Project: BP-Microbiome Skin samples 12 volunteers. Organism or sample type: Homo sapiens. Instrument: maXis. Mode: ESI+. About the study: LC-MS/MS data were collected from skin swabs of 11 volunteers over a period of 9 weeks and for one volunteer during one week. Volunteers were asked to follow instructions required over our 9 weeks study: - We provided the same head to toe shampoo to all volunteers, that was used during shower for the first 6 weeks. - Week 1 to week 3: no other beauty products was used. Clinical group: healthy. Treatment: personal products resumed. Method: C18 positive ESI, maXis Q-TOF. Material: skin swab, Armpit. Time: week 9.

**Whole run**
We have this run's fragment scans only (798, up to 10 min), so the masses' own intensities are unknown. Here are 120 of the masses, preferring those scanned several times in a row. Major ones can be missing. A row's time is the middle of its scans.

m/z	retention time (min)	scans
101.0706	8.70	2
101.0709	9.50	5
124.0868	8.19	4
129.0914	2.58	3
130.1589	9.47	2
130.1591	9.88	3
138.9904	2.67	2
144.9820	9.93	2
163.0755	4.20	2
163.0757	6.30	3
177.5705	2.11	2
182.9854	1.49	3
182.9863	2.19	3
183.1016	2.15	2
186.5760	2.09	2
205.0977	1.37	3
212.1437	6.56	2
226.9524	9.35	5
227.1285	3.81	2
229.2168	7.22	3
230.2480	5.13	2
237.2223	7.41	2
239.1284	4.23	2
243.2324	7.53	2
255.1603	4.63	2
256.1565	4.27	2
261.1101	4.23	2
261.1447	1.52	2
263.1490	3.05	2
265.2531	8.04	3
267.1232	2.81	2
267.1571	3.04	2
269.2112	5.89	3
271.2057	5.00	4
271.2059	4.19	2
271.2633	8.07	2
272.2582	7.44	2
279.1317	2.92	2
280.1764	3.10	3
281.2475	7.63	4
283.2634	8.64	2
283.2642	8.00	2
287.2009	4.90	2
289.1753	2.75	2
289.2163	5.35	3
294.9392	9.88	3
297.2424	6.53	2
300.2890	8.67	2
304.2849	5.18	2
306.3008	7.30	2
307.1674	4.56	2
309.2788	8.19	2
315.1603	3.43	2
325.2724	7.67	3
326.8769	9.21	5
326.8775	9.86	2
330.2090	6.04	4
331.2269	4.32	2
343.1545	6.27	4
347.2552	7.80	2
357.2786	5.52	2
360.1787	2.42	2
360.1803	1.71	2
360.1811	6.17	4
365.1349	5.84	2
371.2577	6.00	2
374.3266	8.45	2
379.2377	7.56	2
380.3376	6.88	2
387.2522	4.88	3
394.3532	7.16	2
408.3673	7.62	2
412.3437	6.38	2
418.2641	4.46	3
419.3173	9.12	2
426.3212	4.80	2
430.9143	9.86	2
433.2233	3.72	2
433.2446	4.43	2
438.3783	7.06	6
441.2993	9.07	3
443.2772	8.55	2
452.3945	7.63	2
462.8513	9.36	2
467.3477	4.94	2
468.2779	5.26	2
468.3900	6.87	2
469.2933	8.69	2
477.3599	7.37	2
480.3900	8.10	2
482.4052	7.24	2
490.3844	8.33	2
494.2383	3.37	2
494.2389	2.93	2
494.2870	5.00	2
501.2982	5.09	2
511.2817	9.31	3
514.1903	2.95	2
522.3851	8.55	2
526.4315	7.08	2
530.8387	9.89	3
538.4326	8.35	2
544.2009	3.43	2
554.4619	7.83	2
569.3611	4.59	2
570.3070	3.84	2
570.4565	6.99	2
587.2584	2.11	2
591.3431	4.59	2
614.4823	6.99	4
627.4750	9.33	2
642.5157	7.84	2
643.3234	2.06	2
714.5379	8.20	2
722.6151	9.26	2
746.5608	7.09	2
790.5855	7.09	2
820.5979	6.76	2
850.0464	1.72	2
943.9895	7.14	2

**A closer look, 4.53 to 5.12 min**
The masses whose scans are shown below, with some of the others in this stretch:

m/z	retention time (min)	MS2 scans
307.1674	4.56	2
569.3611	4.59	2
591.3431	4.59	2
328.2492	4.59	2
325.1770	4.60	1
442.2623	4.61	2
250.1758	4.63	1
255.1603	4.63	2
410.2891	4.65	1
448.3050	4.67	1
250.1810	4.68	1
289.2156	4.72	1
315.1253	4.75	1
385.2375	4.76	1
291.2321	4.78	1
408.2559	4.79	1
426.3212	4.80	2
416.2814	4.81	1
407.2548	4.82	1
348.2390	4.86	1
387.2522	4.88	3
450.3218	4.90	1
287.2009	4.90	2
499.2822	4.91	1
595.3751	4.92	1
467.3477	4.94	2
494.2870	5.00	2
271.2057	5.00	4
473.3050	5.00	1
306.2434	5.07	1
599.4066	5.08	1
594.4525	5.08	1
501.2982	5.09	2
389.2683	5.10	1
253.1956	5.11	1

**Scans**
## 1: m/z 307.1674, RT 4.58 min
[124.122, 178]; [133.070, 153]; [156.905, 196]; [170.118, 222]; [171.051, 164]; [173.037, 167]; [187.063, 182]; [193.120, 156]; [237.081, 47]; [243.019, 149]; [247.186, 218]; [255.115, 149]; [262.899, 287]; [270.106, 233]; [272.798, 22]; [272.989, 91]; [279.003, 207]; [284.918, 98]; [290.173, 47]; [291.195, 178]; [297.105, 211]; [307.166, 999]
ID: Composition C19H24NaO2+; not identified further. Another ion of the same compound would help confirm this. Much of the strong signal is not assigned to this ion.

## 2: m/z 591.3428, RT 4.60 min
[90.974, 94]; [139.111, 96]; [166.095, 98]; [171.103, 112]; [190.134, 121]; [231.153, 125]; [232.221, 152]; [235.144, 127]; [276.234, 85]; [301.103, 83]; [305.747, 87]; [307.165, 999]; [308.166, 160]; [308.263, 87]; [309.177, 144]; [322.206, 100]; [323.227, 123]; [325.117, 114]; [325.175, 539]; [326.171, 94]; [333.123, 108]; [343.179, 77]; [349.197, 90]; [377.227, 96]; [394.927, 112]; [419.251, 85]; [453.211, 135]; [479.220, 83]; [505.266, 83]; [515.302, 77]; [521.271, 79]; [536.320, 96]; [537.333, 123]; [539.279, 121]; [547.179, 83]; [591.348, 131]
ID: Best ion formula, uncertain: C38H48NaO4+. A better scan would help confirm this.
Peak formulas, by exact mass:
- 139.111 C9H15O+
- 171.103 C9H15O3+
- 301.103 C24H13+
- 307.165 C19H24NaO2+
- 325.117 C21H18NaO2+
- 325.175 C19H26NaO3+
- 333.123 C23H18NaO+
- 349.197 C27H25+
- 479.220 C30H32NaO4+
- 591.348 precursor

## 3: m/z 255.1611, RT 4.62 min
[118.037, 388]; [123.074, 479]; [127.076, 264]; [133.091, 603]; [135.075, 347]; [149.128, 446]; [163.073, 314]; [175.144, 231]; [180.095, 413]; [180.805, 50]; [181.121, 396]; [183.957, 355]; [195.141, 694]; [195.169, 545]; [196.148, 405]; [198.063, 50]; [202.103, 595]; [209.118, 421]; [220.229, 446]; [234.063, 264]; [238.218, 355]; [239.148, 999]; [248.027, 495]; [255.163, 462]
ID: Best ion formula, uncertain: C14H23O4+. A better scan would help confirm this. Much of the strong signal is not assigned to this ion.

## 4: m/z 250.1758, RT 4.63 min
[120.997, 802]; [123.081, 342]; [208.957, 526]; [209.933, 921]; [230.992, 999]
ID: Best ion formula, uncertain: C13H25NNaO2+. Another ion of the same compound would help confirm this.

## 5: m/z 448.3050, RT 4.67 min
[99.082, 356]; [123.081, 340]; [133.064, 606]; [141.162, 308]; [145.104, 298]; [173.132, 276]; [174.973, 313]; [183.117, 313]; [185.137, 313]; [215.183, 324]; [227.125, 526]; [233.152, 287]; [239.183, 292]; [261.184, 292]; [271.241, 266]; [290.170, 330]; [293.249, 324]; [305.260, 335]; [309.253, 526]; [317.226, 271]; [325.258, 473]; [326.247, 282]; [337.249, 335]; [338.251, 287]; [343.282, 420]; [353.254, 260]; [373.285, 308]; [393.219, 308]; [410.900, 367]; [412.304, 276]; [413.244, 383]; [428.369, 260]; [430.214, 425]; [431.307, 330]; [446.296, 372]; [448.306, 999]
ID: Best ion formula, uncertain: C26H42NO5+. A better scan would help confirm this.

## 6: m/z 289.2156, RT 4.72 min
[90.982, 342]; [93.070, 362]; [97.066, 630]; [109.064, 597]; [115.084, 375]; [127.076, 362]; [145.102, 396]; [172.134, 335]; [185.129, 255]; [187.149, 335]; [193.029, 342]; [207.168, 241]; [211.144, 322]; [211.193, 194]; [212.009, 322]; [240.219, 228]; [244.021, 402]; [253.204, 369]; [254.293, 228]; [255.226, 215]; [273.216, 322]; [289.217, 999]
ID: C19H29O2+; most likely C19H28O2 as [M+H]+. No structure assigned. Much of the strong signal is not assigned to this ion.

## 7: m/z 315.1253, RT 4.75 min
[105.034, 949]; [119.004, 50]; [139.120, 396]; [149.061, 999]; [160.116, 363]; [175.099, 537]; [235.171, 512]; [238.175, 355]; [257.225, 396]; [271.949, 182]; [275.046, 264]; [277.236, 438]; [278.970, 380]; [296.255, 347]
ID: Best ion formula, uncertain: C18H19O5+. Much of the strong signal is not assigned to this ion.

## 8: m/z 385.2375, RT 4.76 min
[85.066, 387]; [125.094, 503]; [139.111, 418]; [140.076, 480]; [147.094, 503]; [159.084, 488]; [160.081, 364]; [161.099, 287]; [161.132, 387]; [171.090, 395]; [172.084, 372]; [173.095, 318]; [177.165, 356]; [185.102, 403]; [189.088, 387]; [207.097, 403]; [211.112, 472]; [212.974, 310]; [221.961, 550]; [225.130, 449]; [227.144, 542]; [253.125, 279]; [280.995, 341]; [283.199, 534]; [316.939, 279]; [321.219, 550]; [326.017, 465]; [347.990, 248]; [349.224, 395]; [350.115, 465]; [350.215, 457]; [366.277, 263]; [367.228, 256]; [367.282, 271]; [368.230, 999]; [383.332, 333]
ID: Best ion formula, uncertain: C24H33O4+. Much of the strong signal is not assigned to this ion.

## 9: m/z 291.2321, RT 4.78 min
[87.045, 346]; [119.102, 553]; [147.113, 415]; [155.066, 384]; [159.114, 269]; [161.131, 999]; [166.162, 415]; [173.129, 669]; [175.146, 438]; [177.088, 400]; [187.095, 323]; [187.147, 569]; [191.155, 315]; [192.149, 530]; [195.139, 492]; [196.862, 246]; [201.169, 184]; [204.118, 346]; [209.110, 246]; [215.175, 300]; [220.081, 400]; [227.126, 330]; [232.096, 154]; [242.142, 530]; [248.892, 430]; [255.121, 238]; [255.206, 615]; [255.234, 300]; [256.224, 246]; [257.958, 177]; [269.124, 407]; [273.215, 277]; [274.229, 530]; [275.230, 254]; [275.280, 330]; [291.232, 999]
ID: Best ion formula, uncertain: C19H31O2+. Much of the strong signal is not assigned to this ion.

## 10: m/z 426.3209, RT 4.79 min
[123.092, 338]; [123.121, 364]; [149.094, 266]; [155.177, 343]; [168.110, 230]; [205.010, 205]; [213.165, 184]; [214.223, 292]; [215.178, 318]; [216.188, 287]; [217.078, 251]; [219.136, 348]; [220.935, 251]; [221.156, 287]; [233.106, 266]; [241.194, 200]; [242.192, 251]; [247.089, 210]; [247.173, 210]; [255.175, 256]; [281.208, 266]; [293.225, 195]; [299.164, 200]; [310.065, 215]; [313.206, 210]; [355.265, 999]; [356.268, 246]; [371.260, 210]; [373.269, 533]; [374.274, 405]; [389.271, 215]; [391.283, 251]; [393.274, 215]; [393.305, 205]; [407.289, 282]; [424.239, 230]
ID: Tentatively cholic acid, CC(CCC(=O)O)C1CCC2C3C(O)CC4CC(O)CCC4(C)C3CC(O)C12C or a related isomer (C24H40O5, [M+NH4]+). Much of the strong signal is not assigned to this ion.

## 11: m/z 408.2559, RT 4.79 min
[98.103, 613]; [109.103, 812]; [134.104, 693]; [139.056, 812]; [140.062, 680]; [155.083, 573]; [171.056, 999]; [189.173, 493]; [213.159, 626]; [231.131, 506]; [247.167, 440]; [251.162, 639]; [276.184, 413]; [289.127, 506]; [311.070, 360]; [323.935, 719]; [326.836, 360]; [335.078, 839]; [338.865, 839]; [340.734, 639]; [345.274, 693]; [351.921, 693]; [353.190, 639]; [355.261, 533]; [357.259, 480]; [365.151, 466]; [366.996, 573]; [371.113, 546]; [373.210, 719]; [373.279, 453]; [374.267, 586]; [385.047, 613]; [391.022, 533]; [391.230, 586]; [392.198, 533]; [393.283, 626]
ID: Losses from the precursor: NH3 to 391.230, H2S to 374.267.

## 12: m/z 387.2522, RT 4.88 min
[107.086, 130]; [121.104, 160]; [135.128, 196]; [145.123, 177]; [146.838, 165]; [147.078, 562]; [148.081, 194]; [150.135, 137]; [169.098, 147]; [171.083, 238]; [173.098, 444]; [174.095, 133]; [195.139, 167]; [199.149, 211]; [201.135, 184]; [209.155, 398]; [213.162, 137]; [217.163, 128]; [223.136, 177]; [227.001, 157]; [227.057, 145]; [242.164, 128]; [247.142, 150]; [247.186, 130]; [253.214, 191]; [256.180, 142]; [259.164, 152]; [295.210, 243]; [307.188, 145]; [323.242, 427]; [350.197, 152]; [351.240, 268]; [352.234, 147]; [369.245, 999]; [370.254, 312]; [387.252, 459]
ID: Best ion formula, uncertain: C24H35O4+. Much of the strong signal is not assigned to this ion.

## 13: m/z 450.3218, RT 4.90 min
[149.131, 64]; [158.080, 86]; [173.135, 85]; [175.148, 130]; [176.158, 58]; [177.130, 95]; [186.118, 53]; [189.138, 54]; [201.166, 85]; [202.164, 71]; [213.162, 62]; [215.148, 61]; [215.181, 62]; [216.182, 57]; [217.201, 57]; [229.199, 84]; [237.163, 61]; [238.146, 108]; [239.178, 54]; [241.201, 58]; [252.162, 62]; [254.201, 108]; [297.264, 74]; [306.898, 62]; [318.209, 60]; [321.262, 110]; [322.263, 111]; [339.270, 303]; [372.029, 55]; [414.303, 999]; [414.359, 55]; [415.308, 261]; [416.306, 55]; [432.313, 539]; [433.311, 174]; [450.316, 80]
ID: C26H43NO5, [M+H]+: Glycoursodeoxycholic acid or an isomer (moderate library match). C12(C)CCC3C(C(O)CC4CC(O)CCC43C)C1CCC2C(C)CCC(=O)NCC(=O)O.
Peak formulas, by exact mass:
- 158.080 C7H12NO3+
- 175.148 C13H19+
- 213.162 C16H21+
- 215.181 C16H23+
- 239.178 C18H23+
- 318.209 C19H28NO3+
- 321.262 C17H37O5+
- 339.270 C24H35O+
- 414.303 C26H40NO3+ (loss of 2 H2O)
- 432.313 C26H42NO4+ (loss of H2O)
- 450.316 precursor

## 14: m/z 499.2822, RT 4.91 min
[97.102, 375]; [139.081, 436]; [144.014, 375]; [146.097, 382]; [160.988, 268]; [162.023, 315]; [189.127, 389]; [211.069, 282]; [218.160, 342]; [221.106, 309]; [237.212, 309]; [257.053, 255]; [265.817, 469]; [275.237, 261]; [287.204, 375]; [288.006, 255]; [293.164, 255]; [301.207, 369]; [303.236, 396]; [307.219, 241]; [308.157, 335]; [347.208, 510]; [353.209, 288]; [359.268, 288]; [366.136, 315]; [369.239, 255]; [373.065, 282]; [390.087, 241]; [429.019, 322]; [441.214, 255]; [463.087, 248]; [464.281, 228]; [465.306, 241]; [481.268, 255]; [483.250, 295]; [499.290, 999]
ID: Losses from the precursor: H2O to 481.268. Fragments with one fitting formula: 146.097 C10H12N+, 97.102 C7H13+.

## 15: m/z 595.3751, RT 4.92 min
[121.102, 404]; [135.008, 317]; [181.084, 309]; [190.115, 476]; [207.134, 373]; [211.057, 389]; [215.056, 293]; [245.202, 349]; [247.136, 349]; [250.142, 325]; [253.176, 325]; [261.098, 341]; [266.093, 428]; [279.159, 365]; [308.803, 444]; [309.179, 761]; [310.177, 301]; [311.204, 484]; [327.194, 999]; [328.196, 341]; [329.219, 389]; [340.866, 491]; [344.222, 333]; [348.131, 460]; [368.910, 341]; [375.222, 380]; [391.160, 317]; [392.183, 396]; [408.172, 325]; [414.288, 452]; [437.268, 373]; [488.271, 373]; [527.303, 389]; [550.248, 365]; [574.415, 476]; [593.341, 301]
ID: Best ion formula, uncertain: C38H52NaO4+. Another ion of the same compound would help confirm this. Much of the strong signal is not assigned to this ion.

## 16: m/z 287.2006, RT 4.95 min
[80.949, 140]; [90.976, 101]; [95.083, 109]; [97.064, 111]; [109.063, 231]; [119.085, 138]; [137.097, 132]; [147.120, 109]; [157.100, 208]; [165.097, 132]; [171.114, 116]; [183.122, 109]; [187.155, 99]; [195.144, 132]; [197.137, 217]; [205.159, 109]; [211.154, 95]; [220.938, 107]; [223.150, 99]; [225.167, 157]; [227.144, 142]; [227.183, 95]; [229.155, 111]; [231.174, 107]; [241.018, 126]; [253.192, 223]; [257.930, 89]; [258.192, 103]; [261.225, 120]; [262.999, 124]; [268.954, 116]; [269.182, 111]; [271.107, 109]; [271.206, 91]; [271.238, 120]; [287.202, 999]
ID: Best ion formula, uncertain: C19H27O2+. Much of the strong signal is not assigned to this ion.

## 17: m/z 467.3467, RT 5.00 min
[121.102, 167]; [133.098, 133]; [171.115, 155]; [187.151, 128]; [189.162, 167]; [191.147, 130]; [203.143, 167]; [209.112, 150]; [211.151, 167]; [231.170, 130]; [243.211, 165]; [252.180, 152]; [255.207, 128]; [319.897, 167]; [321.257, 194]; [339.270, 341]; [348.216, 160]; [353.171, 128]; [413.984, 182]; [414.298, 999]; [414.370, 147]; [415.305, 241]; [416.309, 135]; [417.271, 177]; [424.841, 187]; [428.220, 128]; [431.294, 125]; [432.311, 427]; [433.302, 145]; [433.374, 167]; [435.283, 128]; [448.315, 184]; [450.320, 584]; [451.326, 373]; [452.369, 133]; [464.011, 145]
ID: Comes out with scan 13, and the two masses fit one molecule, C26H43NO5, as [M+H]+ there and [M+NH4]+ here. [M+NH4]+ of C26H43NO5; probably Glycoursodeoxycholic acid, CC(CCC(=O)NCC(=O)O)C1CCC2C3C(O)CC4CC(O)CCC4(C)C3CCC12C or a near isomer.
Peak formulas, by exact mass:
- 121.102 C9H13+
- 133.098 C5H13N2O2+
- 171.115 C13H15+
- 189.162 C14H21+
- 203.143 C14H19O+
- 209.112 C7H17N2O5+
- 231.170 C11H23N2O3+
- 243.211 C18H27+
- 252.180 C11H26NO5+
- 255.207 C14H27N2O2+
- 321.257 C24H33+
- 339.270 C24H35O+
- 414.298 C26H40NO3+ (loss of 2 H2O + NH3)
- 432.311 C26H42NO4+ (loss of H2O + NH3)
- 433.302 C25H41N2O4+
- 450.320 C26H44NO5+ (loss of NH3)

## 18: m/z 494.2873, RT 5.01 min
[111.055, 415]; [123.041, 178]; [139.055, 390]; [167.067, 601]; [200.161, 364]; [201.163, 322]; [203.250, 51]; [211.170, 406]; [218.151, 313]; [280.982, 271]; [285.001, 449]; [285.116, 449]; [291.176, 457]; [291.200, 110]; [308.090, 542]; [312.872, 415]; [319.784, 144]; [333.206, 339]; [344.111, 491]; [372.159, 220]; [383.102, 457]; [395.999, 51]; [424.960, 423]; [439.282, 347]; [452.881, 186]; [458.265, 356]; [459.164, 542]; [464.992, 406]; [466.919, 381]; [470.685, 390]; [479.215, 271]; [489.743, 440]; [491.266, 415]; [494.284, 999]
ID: Comes out with scan 17, and together they fit one molecule, C26H43NO5, as [M+NH4]+ there and [M+2Na-H]+ here. Without that clue: Losses from the precursor: 2 H2O to 458.265. Fragments with one fitting formula: 111.055 C5H7N2O+.

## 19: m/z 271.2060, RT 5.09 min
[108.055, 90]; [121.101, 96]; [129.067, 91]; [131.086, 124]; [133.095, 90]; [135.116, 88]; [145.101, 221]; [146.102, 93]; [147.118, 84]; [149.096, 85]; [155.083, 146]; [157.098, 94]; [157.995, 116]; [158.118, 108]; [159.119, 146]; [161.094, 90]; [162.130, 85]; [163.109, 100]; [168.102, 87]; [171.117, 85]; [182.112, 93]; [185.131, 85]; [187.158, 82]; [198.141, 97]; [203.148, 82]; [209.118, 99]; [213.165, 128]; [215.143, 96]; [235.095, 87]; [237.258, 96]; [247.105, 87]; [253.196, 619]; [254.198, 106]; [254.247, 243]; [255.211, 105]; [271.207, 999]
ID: Composition C19H27O+; not identified further.

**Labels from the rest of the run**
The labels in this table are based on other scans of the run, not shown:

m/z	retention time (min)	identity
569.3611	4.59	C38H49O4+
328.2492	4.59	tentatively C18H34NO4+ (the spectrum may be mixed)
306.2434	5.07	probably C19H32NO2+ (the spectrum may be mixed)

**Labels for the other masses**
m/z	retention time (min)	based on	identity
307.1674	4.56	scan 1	probably C19H24NaO2+ (the spectrum may be mixed)
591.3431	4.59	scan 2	tentatively C38H48NaO4+
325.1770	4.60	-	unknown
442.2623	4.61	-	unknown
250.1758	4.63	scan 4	tentatively C13H25NNaO2+
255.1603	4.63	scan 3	tentatively C14H23O4+ (the spectrum may be mixed)
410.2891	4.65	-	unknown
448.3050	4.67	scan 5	tentatively C26H42NO5+
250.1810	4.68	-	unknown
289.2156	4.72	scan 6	probably C19H28O2 [M+H]+ (the spectrum may be mixed)
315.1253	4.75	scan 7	tentatively C18H19O5+ (the spectrum may be mixed)
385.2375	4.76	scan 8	tentatively C24H33O4+ (the spectrum may be mixed)
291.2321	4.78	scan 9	tentatively C19H31O2+ (the spectrum may be mixed)
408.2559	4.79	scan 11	unknown
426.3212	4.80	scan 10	tentatively cholic acid or an isomer, C24H40O5 [M+NH4]+ (the spectrum may be mixed)
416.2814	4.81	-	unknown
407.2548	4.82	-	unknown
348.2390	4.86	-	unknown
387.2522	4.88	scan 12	tentatively C24H35O4+ (the spectrum may be mixed)
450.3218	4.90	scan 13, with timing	probably [M+H]+ of the molecule that gives 467.3477 (likely Glycoursodeoxycholic acid or an isomer)
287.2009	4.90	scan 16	tentatively C19H27O2+ (the spectrum may be mixed)
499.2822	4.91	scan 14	unknown
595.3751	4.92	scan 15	tentatively C38H52NaO4+ (the spectrum may be mixed)
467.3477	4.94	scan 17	likely Glycoursodeoxycholic acid or an isomer, C26H43NO5 [M+NH4]+
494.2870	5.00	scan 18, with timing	probably [M+2Na-H]+ of the molecule that gives 467.3477 (likely Glycoursodeoxycholic acid or an isomer)
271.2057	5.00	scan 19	probably C19H27O+
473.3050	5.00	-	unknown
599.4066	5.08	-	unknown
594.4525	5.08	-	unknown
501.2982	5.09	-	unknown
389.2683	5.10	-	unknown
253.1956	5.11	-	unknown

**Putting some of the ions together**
- At 4.94 min, 3 masses probably come from one molecule, likely Glycoursodeoxycholic acid or an isomer (C26H43NO5): 467.3477 [M+NH4]+, 450.3218 [M+H]+ and 494.2870 [M+2Na-H]+.